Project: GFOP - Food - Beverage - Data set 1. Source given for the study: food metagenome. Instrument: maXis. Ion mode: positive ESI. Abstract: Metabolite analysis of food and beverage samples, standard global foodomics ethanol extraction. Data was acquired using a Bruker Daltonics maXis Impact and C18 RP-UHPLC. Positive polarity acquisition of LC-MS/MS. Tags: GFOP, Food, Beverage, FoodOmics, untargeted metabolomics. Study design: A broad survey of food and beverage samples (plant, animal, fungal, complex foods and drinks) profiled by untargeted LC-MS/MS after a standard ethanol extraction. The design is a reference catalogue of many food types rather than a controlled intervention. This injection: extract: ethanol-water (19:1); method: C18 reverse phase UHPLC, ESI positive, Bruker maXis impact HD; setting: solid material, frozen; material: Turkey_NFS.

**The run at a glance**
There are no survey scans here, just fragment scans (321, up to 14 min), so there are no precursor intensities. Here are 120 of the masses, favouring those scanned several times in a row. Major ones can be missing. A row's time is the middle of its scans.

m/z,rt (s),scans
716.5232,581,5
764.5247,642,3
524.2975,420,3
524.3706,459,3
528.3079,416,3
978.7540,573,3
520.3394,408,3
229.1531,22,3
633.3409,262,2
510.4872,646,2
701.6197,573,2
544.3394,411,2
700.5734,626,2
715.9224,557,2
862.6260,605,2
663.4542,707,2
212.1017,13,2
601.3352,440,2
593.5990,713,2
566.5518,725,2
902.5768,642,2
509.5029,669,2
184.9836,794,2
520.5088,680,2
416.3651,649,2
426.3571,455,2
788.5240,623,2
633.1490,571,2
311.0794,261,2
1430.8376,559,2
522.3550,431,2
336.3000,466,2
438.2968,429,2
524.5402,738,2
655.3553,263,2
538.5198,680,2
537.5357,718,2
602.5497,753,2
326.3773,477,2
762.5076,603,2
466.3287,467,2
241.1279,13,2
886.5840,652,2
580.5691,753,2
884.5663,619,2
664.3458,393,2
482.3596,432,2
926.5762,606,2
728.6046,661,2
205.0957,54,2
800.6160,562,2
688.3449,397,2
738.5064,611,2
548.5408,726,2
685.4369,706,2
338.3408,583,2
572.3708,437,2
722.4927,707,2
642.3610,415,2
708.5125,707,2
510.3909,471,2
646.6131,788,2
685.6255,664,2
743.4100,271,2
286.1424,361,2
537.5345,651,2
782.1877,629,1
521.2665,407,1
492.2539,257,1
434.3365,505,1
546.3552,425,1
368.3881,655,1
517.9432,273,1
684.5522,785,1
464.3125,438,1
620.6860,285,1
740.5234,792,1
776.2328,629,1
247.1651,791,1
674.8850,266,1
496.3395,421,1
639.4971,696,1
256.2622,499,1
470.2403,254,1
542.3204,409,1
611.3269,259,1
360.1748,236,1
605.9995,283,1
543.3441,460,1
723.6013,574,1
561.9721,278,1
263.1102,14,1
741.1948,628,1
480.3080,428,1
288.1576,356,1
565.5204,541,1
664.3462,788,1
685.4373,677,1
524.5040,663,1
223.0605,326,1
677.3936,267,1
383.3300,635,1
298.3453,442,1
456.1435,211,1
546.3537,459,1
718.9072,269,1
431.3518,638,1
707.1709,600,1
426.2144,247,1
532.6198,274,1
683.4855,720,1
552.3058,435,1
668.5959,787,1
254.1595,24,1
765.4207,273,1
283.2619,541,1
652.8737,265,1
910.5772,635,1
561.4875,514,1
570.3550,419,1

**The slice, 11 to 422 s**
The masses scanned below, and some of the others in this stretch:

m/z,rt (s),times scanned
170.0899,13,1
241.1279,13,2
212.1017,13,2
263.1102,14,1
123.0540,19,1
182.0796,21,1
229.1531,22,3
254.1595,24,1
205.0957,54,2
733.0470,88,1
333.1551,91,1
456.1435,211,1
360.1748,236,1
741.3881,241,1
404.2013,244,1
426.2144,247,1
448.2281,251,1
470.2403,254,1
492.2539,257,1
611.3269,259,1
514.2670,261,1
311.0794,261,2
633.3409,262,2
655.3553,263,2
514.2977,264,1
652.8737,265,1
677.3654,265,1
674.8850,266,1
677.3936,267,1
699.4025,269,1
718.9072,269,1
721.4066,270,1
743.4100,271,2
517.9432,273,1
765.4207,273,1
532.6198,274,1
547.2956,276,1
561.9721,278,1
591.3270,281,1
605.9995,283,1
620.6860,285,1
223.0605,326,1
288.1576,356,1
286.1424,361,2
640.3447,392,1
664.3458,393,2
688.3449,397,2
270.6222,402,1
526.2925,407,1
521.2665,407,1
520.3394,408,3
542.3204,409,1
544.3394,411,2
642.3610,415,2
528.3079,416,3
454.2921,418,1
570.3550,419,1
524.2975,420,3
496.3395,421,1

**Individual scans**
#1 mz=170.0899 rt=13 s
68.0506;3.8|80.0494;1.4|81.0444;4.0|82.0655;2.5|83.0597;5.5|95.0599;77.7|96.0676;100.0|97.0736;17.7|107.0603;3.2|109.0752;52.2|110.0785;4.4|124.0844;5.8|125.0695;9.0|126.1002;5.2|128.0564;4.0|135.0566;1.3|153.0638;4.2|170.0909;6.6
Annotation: Ion C7H12N3O2+, likely [M+H]+ of C7H11N3O2; structure open. Estimated probability 0.89.
Candidates for C7H11N3O2 [M+H]+, with the chance of each: 1-Methyl-L-histidine, Cn1cnc(CC(N)C(=O)O)c1: 0.29; 3-methylhistidine, Cn1cncc1CC(N)C(=O)O: 0.12; none of these: 0.59
Fragment ions: 170.0909: C7H12N3O2+ (precursor); 153.0638: C7H9N2O2+ loss of NH3; 125.0695: C6H9N2O+ loss of CH3NO; 109.0752: C6H9N2+ loss of CH3NO2; 95.0599: C5H7N2+ loss of C2H5NO2; 83.0597: C4H7N2+ loss of C3H5NO2

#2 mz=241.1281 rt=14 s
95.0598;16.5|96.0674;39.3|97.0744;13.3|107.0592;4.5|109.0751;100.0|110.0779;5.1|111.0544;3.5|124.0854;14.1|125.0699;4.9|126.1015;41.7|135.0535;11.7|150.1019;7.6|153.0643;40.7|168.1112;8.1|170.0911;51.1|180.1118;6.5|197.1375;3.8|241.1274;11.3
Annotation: Level 2: Anserine | C10H16N4O3 | [M+H]+ | Cn1cncc1CC(N=C(O)CCN)C(=O)O Regioisomers cannot be ruled out by MS2. Compound class: Organic acids and derivatives > Peptidomimetics.
Fragment ions: 241.1274: C10H17N4O3+ (precursor); 197.1375: C9H17N4O+ loss of CO2; 180.1118: C9H14N3O+ loss of CH3NO2; 170.0911: C7H12N3O2+ loss of C3H5NO; 168.1112: C8H14N3O+ loss of C2H3NO2; 153.0643: C7H9N2O2+ (*C(Cc1cncn1C)C(=O)O); 150.1019: C8H12N3+ loss of C2H5NO3; 135.0535: C7H7N2O+; 126.1015: C6H12N3+; 125.0699: C6H9N2O+; 124.0854: C6H10N3+; 111.0544: C5H7N2O+; 109.0751: C6H9N2+; 107.0592: C6H7N2+; 97.0744: C5H9N2+ (*Cc1cncn1C); 95.0598: C5H7N2+ (*Cc1cncn1C)

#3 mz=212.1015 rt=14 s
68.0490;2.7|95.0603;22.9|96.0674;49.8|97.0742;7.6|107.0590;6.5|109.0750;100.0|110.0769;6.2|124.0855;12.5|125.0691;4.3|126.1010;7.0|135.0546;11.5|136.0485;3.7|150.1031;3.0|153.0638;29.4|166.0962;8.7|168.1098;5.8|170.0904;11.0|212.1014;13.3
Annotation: Likely N-Acetyl-3-methylhistidine, CC(=O)NC(Cc1cncn1C)C(=O)O (C9H13N3O3, [M+H]+). Estimated probability 0.78. Likely class: Carboxylic acids and derivatives.
Candidates for C9H13N3O3 [M+H]+, with the chance of each: N-Acetyl-3-methylhistidine, CC(=O)NC(Cc1cncn1C)C(=O)O: 0.78; N-Acetyl-1-methyl-histidine, CC(=O)NC(Cc1cn(C)cn1)C(=O)O: 0.03; none of these: 0.19
Fragment ions: 212.1014: C9H14N3O3+ (precursor); 170.0904: C7H12N3O2+ loss of C2H2O; 166.0962: C8H12N3O+ loss of CH2O2; 153.0638: C7H9N2O2+ (*C(Cc1cncn1C)C(=O)O); 135.0546: C7H7N2O+ loss of C2H7NO2; 126.1010: C6H12N3+ loss of C3H2O3; 125.0691: C6H9N2O+ loss of C3H5NO2; 124.0855: C6H10N3+ loss of C3H4O3; 109.0750: C6H9N2+; 107.0590: C6H7N2+; 95.0603: C5H7N2+ (*Cc1cncn1C)

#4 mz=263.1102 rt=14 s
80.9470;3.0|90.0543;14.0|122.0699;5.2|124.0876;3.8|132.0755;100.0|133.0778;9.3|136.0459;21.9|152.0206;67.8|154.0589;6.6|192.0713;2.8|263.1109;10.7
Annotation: Elutes with scan 2, and together they fit one molecule, C10H16N4O3, as [M+H]+ there and [M+Na]+ here. Likely Anserine, Cn1cncc1CC(NC(=O)CCN)C(=O)O (C10H16N4O3, [M+Na]+). Estimated probability 0.83. Likely class: Peptidomimetics. This ion alone may not settle the call.
Fragment ions: 263.1109: C10H16N4NaO3+ (precursor); 132.0755: C4H10N3O2+; 122.0699: C6H8N3+; 90.0543: C3H8NO2+

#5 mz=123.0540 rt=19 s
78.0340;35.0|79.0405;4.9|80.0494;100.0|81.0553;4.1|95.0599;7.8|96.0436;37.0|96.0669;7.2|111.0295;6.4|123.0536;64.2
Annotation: Precursor loses HCN to 96.0436. Low-mass fragments fit 95.0599 C5H7N2+, 80.0494 C5H6N+, 78.0340 C5H4N+.

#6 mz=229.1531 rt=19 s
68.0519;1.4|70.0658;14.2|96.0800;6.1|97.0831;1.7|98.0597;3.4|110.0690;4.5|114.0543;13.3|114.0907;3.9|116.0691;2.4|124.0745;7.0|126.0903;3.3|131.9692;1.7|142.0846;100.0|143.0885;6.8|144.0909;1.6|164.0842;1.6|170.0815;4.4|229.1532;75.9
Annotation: Tentatively Tmap, CC(C(=O)N1CCCC1C(=O)[O-])[N+](C)(C)C (C11H21N2O3, [M]+). Estimated probability 0.68.
Candidates, with the chance of each: Tmap, CC(C(=O)N1CCCC1C(=O)[O-])[N+](C)(C)C as [M]+: 0.68; C[N+](C)(C)CCC(=O)N1CCCC1C(=O)O as [M]+ (in silico): 0.03; none of these: 0.29
Fragment ions: 229.1532: C11H21N2O3+ (precursor); 142.0846: C7H12NO2+ loss of C4H9NO; 124.0745: C7H10NO+; 114.0543: C5H8NO2+; 96.0800: C6H10N+

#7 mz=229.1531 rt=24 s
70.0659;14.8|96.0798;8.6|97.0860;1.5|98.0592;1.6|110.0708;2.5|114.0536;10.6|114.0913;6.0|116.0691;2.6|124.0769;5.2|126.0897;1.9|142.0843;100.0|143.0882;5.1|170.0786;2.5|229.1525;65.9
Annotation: Tentatively Tmap, CC(C(=O)N1CCCC1C(=O)[O-])[N+](C)(C)C (C11H21N2O3, [M]+). Estimated probability 0.69.
Candidates, with the chance of each: Tmap, CC(C(=O)N1CCCC1C(=O)[O-])[N+](C)(C)C as [M]+: 0.69; C[N+](C)(C)CCC(=O)N1CCCC1C(=O)O as [M]+ (in silico): 0.03; none of these: 0.28
Fragment ions: 229.1525: C11H21N2O3+ (precursor); 142.0843: C7H12NO2+ loss of C4H9NO; 114.0913: C6H12NO+; 114.0536: C5H8NO2+; 96.0798: C6H10N+

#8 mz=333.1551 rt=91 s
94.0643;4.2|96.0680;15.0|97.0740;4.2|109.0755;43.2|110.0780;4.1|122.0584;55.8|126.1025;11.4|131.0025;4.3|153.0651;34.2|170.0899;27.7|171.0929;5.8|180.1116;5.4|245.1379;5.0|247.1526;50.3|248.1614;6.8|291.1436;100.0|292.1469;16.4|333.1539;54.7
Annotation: Best ion formula, uncertain: C16H21N4O4+. Estimated probability 0.86. Likely class: Carboxylic acids and derivatives.
Fragment ions: 333.1539: C16H21N4O4+ (precursor); 291.1436: C14H19N4O3+ loss of C2H2O; 247.1526: C13H19N4O+ loss of C3H2O3; 245.1379: C13H17N4O+ loss of C3H4O3; 180.1116: C9H14N3O+; 153.0651: C7H9N2O2+; 126.1025: C6H12N3+; 122.0584: C7H8NO+; 109.0755: C6H9N2+; 94.0643: C6H8N+

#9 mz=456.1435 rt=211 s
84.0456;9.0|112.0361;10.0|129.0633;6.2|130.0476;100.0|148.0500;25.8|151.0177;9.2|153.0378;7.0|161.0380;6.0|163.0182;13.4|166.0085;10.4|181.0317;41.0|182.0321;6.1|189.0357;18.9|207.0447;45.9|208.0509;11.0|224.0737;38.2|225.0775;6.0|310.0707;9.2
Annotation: Ion C19H26N3O8S+, likely [M+H]+ of C19H25N3O8S; structure open. Estimated probability 0.96. Likely class: Carboxylic acids and derivatives.
Candidates for C19H25N3O8S [M+H]+, with the chance of each: CC=Cc1ccc(O)c(O)c1SCC(NC(=O)CCC(N)C(=O)O)C(=O)NCC(=O)O (in silico): 0.06; C=CCc1cc(O)c(O)c(SCC(NC(=O)CCC(N)C(=O)O)C(=O)NCC(=O)O)c1 (in silico): 0.06; none of these: 0.88
Fragment ions: 310.0707: C14H16NO5S+; 224.0737: C7H14NO7+; 189.0357: C11H9OS+; 163.0182: C7H5N3S+•; 153.0378: C4H9O6+; 148.0500: C7H6N3O+

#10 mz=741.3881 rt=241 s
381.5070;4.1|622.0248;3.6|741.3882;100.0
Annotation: Best ion formula, uncertain: C36H53N8O9+. A better scan would help confirm this.

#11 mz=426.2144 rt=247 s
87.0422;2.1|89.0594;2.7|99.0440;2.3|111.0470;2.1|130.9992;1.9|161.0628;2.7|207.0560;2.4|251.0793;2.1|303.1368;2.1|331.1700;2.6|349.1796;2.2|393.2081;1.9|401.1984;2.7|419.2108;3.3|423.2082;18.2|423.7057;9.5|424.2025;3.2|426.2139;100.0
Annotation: Low-mass fragments fit 99.0440 C5H7O2+, 89.0594 C4H9O2+.

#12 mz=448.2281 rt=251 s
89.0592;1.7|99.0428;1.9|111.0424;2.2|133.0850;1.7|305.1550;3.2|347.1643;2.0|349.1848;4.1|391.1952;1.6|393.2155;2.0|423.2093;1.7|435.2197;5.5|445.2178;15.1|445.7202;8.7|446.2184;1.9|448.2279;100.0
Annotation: Low-mass fragments fit 133.0850 C6H13O3+, 89.0592 C4H9O2+.

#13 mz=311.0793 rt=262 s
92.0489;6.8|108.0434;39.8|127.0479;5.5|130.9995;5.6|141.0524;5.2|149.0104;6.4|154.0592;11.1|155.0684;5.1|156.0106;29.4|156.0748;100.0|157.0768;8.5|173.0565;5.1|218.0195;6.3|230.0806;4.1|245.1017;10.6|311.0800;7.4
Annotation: Likely Sulfadimethoxine, COc1cc(NS(=O)(=O)c2ccc(N)cc2)nc(OC)n1 (C12H14N4O4S, [M+H]+). Estimated probability 0.78. Likely class: Benzene and substituted derivatives.
Candidates for C12H14N4O4S [M+H]+, with the chance of each: Sulfadimethoxine, COc1cc(NS(=O)(=O)c2ccc(N)cc2)nc(OC)n1: 0.78; sulphamoprine, COc1cc(OC)nc(NS(=O)(=O)c2ccc(N)cc2)n1: 0.09; Sulfadoxine, COc1ncnc(NS(=O)(=O)c2ccc(N)cc2)c1OC: 0.05; none of these: 0.08
Fragment ions: 311.0800: C12H15N4O4S+ (precursor); 245.1017: C12H13N4O2+ loss of H2O2S; 156.0748: C6H10N3O2+ (*Nc1cc(OC)nc(OC)n1); 156.0106: C6H6NO2S+ (*S(=O)(=O)c1ccc(N)cc1); 155.0684: C8H11O3+; 154.0592: C6H8N3O2+ (*Nc1cc(OC)nc(OC)n1); 108.0434: C6H6NO+; 92.0489: C6H6N+ (*c1ccc(N)cc1)

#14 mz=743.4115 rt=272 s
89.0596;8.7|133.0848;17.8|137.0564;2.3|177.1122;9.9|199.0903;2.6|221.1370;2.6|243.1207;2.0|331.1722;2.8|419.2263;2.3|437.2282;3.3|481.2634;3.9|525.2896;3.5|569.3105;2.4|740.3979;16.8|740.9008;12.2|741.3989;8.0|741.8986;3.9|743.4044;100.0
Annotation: Low-mass fragments fit 89.0596 C4H9O2+.

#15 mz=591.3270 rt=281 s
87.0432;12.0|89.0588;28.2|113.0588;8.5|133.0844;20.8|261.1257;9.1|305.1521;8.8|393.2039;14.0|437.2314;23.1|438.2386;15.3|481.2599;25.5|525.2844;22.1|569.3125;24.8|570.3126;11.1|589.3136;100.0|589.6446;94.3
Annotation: Low-mass fragments fit 89.0588 C4H9O2+, 87.0432 C4H7O2+.

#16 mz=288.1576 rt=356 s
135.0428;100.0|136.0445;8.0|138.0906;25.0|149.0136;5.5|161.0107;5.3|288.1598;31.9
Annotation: Likely Piperanine, O=C(C=CCCc1ccc2c(c1)OCO2)N1CCCCC1 (C17H21NO3, [M+H]+). Estimated probability 0.84. Likely class: Benzodioxoles.
Candidates for C17H21NO3 [M+H]+, with the chance of each: Piperanine, O=C(C=CCCc1ccc2c(c1)OCO2)N1CCCCC1: 0.84; none of these: 0.16
Fragment ions: 288.1598: C17H22NO3+ (precursor); 138.0906: C8H12NO+ (*C=CC(=O)N1CCCCC1); 135.0428: C8H7O2+ methylenedioxybenzyl or methoxybenzoyl

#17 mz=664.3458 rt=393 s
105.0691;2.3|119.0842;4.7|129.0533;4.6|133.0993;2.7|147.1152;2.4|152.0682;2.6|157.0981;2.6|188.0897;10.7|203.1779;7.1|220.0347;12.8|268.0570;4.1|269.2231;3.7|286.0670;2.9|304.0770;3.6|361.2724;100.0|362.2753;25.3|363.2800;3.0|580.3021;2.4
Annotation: Ion C31H55NO12P+, likely [M+H]+ of C31H54NO12P; structure open. Estimated probability 0.87.
Candidates for C31H54NO12P [M+H]+, with the chance of each: CCCCCC=CCC=CCC=CCC=CCCCC(=O)OC(CO)COP(=O)(O)OCCNCC1(O)OCC(O)C(O)C1O (in silico): 0.15; CCCCCC=CCC=CCC=CCC=CCCCC(=O)OCC(O)COP(=O)(O)OCCNCC1(O)OCC(O)C(O)C1O (in silico): 0.06; none of these: 0.79
Fragment ions: 361.2724: C23H37O3+; 220.0347: C7H11NO5P+; 203.1779: C15H23+; 188.0897: C8H14NO4+; 129.0533: C6H9O3+; 119.0842: C9H11+

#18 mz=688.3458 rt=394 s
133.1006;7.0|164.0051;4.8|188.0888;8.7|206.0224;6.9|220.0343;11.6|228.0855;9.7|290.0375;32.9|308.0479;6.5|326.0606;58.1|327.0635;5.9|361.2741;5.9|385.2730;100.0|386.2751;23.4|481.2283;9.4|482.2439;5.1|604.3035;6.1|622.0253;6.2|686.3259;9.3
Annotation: Ion C33H55NO12P+, likely [M+H]+ of C33H54NO12P; structure open. A better scan would help confirm this. Estimated probability 0.73.
Candidates for C33H54NO12P [M+H]+, with the chance of each: CCC=CCC=CCC=CCC=CCC=CCC=CCCC(=O)OC(CO)COP(=O)(O)OCCNCC1(O)OCC(O)C(O)C1O: 0.27; CCC=CCC=CCC=CCC=CCC=CCC=CCCC(=O)OCC(O)COP(=O)(O)OCCNCC1(O)OCC(O)C(O)C1O: 0.24; none of these: 0.49
Fragment ions: 481.2283: C25H38O7P+; 326.0606: C10H17NO9P+; 228.0855: C10H14NO5+; 220.0343: C7H11NO5P+; 133.1006: C10H13+

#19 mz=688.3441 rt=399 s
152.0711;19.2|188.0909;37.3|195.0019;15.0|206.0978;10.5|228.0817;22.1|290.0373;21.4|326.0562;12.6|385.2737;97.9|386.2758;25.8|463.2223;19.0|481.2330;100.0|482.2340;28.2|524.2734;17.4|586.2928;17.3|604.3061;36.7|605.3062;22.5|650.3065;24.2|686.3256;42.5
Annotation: Best ion formula, uncertain: C33H55NO12P+. A better scan would help confirm this.

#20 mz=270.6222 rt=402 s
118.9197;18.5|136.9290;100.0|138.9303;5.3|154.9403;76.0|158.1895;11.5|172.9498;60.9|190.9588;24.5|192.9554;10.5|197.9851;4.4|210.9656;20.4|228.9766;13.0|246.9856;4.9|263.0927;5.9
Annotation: Likely inorganic or metal-containing ion. Estimated probability 0.80.

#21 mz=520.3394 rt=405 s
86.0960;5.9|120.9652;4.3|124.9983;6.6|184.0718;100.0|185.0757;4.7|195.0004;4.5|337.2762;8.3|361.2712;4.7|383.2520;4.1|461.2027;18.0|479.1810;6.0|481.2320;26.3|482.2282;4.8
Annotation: A weak lead: LPC 18:2, C26H50NO7P, [M+H]+. Estimated probability 0.52.
Fragment ions: 383.2520: C18H40O6P+; 361.2712: C23H37O3+; 184.0718: C5H15NO4P+; 124.9983: C2H6O4P+; 86.0960: C5H12N+

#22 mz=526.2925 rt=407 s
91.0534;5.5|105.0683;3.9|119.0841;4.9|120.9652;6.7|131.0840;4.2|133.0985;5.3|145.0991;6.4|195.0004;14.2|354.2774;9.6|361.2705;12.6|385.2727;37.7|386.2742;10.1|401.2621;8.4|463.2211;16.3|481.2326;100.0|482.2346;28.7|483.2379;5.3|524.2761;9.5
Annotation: Fragments are those of a lysophosphatidylethanolamine. Mass fits LPE 22:6, C27H44NO7P, as [M+H]+.
Fragment ions: 481.2326: C25H38O7P+ loss of C2H7N; 463.2211: C25H36O6P+; 385.2727: C25H37O3+; 361.2705: C23H37O3+; 354.2774: C24H36NO+; 145.0991: C11H13+; 131.0840: C10H11+; 119.0841: C9H11+; 91.0534: C7H7+

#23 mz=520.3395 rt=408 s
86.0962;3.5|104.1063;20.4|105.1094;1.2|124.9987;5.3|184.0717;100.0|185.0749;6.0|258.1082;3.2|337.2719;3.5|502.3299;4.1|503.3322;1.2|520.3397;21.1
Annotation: Lipid: LPC 18:2 (C26H50NO7P, [M+H]+).
Fragment ions: 520.3397: C26H51NO7P+ (precursor); 184.0717: C5H15NO4P+; 124.9987: C2H6O4P+; 104.1063: C5H14NO+

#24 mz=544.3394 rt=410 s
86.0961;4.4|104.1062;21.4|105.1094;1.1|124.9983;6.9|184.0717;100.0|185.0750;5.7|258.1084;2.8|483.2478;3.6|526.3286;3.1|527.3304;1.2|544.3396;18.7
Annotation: lysophosphatidylcholine; LPC 20:4; C28H50NO7P; [M+H]+.
Fragment ions: 544.3396: C28H51NO7P+ (precursor); 184.0717: C5H15NO4P+; 124.9983: C2H6O4P+; 104.1062: C5H14NO+; 86.0961: C5H12N+

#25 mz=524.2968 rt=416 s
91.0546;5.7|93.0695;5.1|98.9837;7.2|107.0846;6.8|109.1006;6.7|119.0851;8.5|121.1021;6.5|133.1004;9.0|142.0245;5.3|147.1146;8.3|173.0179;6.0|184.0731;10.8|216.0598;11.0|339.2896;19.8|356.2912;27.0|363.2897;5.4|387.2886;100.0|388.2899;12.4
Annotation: Ion C24H47NO9P+, likely [M+H]+ of C24H46NO9P; structure open. Estimated probability 0.90. Likely class: Glycerophospholipids. A better scan would help confirm this.
Fragment ions: 142.0245: C2H9NO4P+; 133.1004: C10H13+; 119.0851: C9H11+; 109.1006: C8H13+; 107.0846: C8H11+; 98.9837: H4O4P+; 93.0695: C7H9+

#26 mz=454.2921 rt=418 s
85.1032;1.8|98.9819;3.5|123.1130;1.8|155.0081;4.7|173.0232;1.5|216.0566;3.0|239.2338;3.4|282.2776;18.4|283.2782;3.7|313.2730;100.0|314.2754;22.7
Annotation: Fragments are those of a lysophosphatidylethanolamine. Mass fits LPE 16:0, C21H44NO7P, as [M+H]+.
Fragment ions: 313.2730: C19H37O3+; 282.2776: C18H36NO+

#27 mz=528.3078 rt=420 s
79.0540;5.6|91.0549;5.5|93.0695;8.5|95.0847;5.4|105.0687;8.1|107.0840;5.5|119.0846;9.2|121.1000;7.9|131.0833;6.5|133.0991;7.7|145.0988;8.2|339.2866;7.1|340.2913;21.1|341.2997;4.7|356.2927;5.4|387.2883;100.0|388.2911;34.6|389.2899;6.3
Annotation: Fragments are those of a lysophosphatidylethanolamine. Mass fits LPE 22:5, C27H46NO7P, as [M+H]+.
Fragment ions: 387.2883: C25H39O3+; 356.2927: C24H38NO+; 339.2866: C21H39O3+; 121.1000: C9H13+; 119.0846: C9H11+; 107.0840: C8H11+; 105.0687: C8H9+; 95.0847: C7H11+; 93.0695: C7H9+; 79.0540: C6H7+

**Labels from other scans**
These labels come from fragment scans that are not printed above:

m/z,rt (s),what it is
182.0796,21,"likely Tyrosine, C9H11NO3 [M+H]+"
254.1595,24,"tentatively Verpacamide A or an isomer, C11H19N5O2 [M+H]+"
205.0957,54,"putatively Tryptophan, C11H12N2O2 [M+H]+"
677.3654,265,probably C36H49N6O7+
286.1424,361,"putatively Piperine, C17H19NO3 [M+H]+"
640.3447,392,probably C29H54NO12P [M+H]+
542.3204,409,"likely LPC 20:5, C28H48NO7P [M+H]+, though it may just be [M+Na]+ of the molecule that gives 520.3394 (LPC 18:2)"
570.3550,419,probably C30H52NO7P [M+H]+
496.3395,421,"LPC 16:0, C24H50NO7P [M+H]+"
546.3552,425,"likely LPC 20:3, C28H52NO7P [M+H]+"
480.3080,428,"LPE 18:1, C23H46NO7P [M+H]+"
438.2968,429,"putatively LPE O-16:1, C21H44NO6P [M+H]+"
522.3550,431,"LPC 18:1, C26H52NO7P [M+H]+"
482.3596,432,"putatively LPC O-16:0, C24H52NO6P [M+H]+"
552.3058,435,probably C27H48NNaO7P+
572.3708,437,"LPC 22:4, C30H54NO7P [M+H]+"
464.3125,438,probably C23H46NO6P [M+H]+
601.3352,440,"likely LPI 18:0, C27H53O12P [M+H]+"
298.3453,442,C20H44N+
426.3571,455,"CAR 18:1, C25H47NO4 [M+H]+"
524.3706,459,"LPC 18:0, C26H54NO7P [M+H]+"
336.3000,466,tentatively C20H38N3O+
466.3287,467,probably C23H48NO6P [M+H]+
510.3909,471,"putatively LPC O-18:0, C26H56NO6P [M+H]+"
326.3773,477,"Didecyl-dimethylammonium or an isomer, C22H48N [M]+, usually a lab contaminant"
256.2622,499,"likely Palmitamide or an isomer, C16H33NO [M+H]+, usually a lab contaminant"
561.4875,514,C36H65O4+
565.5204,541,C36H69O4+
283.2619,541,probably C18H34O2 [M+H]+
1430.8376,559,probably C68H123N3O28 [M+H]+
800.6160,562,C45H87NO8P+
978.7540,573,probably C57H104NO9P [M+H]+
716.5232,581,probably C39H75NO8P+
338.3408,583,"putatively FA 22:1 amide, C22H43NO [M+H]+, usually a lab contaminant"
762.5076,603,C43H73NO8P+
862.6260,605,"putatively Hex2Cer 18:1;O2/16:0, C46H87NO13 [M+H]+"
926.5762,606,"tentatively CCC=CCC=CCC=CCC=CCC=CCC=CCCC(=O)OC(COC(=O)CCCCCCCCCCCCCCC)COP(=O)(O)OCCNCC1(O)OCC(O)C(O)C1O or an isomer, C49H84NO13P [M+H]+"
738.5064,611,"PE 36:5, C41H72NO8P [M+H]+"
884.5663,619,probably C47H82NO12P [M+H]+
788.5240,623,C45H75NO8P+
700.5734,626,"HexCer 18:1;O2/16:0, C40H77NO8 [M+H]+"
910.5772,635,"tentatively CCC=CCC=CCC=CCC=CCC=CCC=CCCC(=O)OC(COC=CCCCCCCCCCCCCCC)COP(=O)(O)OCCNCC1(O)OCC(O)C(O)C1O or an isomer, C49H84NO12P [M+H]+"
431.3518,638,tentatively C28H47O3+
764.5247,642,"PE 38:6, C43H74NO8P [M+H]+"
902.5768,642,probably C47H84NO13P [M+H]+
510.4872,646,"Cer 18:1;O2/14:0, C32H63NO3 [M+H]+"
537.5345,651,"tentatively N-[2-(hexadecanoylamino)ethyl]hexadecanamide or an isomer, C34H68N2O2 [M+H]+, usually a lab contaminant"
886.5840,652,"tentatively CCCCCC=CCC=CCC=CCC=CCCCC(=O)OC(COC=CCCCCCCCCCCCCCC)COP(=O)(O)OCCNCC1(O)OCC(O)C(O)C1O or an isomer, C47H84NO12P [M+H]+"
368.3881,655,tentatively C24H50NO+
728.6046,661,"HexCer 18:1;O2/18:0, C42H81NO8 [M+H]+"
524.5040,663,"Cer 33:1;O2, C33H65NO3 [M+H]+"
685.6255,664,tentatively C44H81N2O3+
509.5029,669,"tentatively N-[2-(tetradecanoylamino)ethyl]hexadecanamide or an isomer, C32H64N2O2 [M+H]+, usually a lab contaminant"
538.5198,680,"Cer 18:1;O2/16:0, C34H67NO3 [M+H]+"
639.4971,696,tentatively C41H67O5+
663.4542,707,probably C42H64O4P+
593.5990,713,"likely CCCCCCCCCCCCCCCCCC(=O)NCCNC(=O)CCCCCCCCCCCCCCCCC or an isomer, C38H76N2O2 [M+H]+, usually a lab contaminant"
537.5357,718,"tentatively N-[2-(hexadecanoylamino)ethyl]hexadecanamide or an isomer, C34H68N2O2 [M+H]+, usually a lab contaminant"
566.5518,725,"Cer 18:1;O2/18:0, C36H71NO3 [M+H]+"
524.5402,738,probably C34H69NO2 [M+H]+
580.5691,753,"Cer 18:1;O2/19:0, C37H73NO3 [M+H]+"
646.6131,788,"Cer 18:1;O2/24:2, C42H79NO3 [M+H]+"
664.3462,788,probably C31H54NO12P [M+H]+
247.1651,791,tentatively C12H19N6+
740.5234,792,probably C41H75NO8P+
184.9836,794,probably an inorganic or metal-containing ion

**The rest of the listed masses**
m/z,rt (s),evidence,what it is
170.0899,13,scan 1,probably C7H11N3O2 [M+H]+
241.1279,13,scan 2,"putatively Anserine, C10H16N4O3 [M+H]+"
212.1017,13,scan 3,"likely N-Acetyl-3-methylhistidine, C9H13N3O3 [M+H]+"
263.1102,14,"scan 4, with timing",probably [M+Na]+ of the molecule that gives 241.1279 (putatively Anserine)
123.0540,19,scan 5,unlabelled
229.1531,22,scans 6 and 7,"tentatively Tmap, C11H21N2O3 [M]+"
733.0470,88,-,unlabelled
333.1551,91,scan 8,tentatively C16H21N4O4+
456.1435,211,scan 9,probably C19H25N3O8S [M+H]+
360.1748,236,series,"likely an ethoxylated polymer, in a series with steps of C2H4O"
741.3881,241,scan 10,tentatively C36H53N8O9+
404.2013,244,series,"likely an ethoxylated polymer, in a series with steps of C2H4O"
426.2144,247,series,"likely an ethoxylated polymer, in a series with steps of C2H4O"
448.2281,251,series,"likely an ethoxylated polymer, in a series with steps of C2H4O"
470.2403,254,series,"likely an ethoxylated polymer, in a series with steps of C2H4O"
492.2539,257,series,"likely an ethoxylated polymer, in a series with steps of C2H4O"
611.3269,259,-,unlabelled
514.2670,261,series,"likely an ethoxylated polymer, in a series with steps of C2H4O"
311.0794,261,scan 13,"likely Sulfadimethoxine, C12H14N4O4S [M+H]+, often an added standard"
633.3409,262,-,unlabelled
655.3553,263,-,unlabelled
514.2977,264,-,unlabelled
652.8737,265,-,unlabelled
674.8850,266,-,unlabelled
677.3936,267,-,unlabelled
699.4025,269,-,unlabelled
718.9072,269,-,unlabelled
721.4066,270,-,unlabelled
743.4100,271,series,"likely an ethoxylated polymer, in a series with steps of C2H4O"
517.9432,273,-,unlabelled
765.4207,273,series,"likely an ethoxylated polymer, in a series with steps of C2H4O"
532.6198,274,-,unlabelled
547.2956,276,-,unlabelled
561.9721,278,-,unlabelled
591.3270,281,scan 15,unlabelled
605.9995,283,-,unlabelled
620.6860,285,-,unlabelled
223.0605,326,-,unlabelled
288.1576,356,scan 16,"likely Piperanine, C17H21NO3 [M+H]+"
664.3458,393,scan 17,probably C31H54NO12P [M+H]+
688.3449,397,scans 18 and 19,probably C33H54NO12P [M+H]+
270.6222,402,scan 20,probably an inorganic or metal-containing ion
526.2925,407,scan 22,"LPE 22:6, C27H44NO7P [M+H]+"
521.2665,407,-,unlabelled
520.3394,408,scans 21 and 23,"LPC 18:2, C26H50NO7P [M+H]+"
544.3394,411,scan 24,"LPC 20:4, C28H50NO7P [M+H]+"
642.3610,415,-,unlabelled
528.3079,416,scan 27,"LPE 22:5, C27H46NO7P [M+H]+"
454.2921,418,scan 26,"LPE 16:0, C21H44NO7P [M+H]+"
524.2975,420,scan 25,probably C24H46NO9P [M+H]+
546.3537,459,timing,probably [M+Na]+ of the molecule that gives 524.3706 (LPC 18:0)
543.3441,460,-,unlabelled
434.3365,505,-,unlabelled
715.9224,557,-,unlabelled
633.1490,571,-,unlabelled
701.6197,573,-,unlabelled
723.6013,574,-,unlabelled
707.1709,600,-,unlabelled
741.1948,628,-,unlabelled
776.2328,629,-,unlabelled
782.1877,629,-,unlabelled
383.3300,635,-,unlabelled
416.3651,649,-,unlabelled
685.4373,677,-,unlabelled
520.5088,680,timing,probably [M+H-H2O]+ of the molecule that gives 538.5198 (Cer 18:1;O2/16:0)
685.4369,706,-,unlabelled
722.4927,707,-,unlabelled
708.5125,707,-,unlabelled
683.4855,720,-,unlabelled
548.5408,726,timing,probably [M+H-H2O]+ of the molecule that gives 566.5518 (Cer 18:1;O2/18:0)
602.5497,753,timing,probably [M+Na]+ of the molecule that gives 580.5691 (Cer 18:1;O2/19:0)
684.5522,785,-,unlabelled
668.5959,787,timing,probably [M+Na]+ of the molecule that gives 646.6131 (Cer 18:1;O2/24:2)

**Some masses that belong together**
- At 13 s, 2 masses probably come from one molecule, putatively Anserine (C10H16N4O3): 241.1279 [M+H]+ and 263.1102 [M+Na]+.
- At 459 s, 2 masses probably come from one molecule, LPC 18:0 (C26H54NO7P): 524.3706 [M+H]+ and 546.3537 [M+Na]+.
- At 680 s, 2 masses probably come from one molecule, Cer 18:1;O2/16:0 (C34H67NO3): 538.5198 [M+H]+ and 520.5088 [M+H-H2O]+.
- At 725 s, 2 masses probably come from one molecule, Cer 18:1;O2/18:0 (C36H71NO3): 566.5518 [M+H]+ and 548.5408 [M+H-H2O]+.
- At 753 s, 2 masses probably come from one molecule, Cer 18:1;O2/19:0 (C37H73NO3): 580.5691 [M+H]+ and 602.5497 [M+Na]+.
- At 788 s, 2 masses probably come from one molecule, Cer 18:1;O2/24:2 (C42H79NO3): 646.6131 [M+H]+ and 668.5959 [M+Na]+.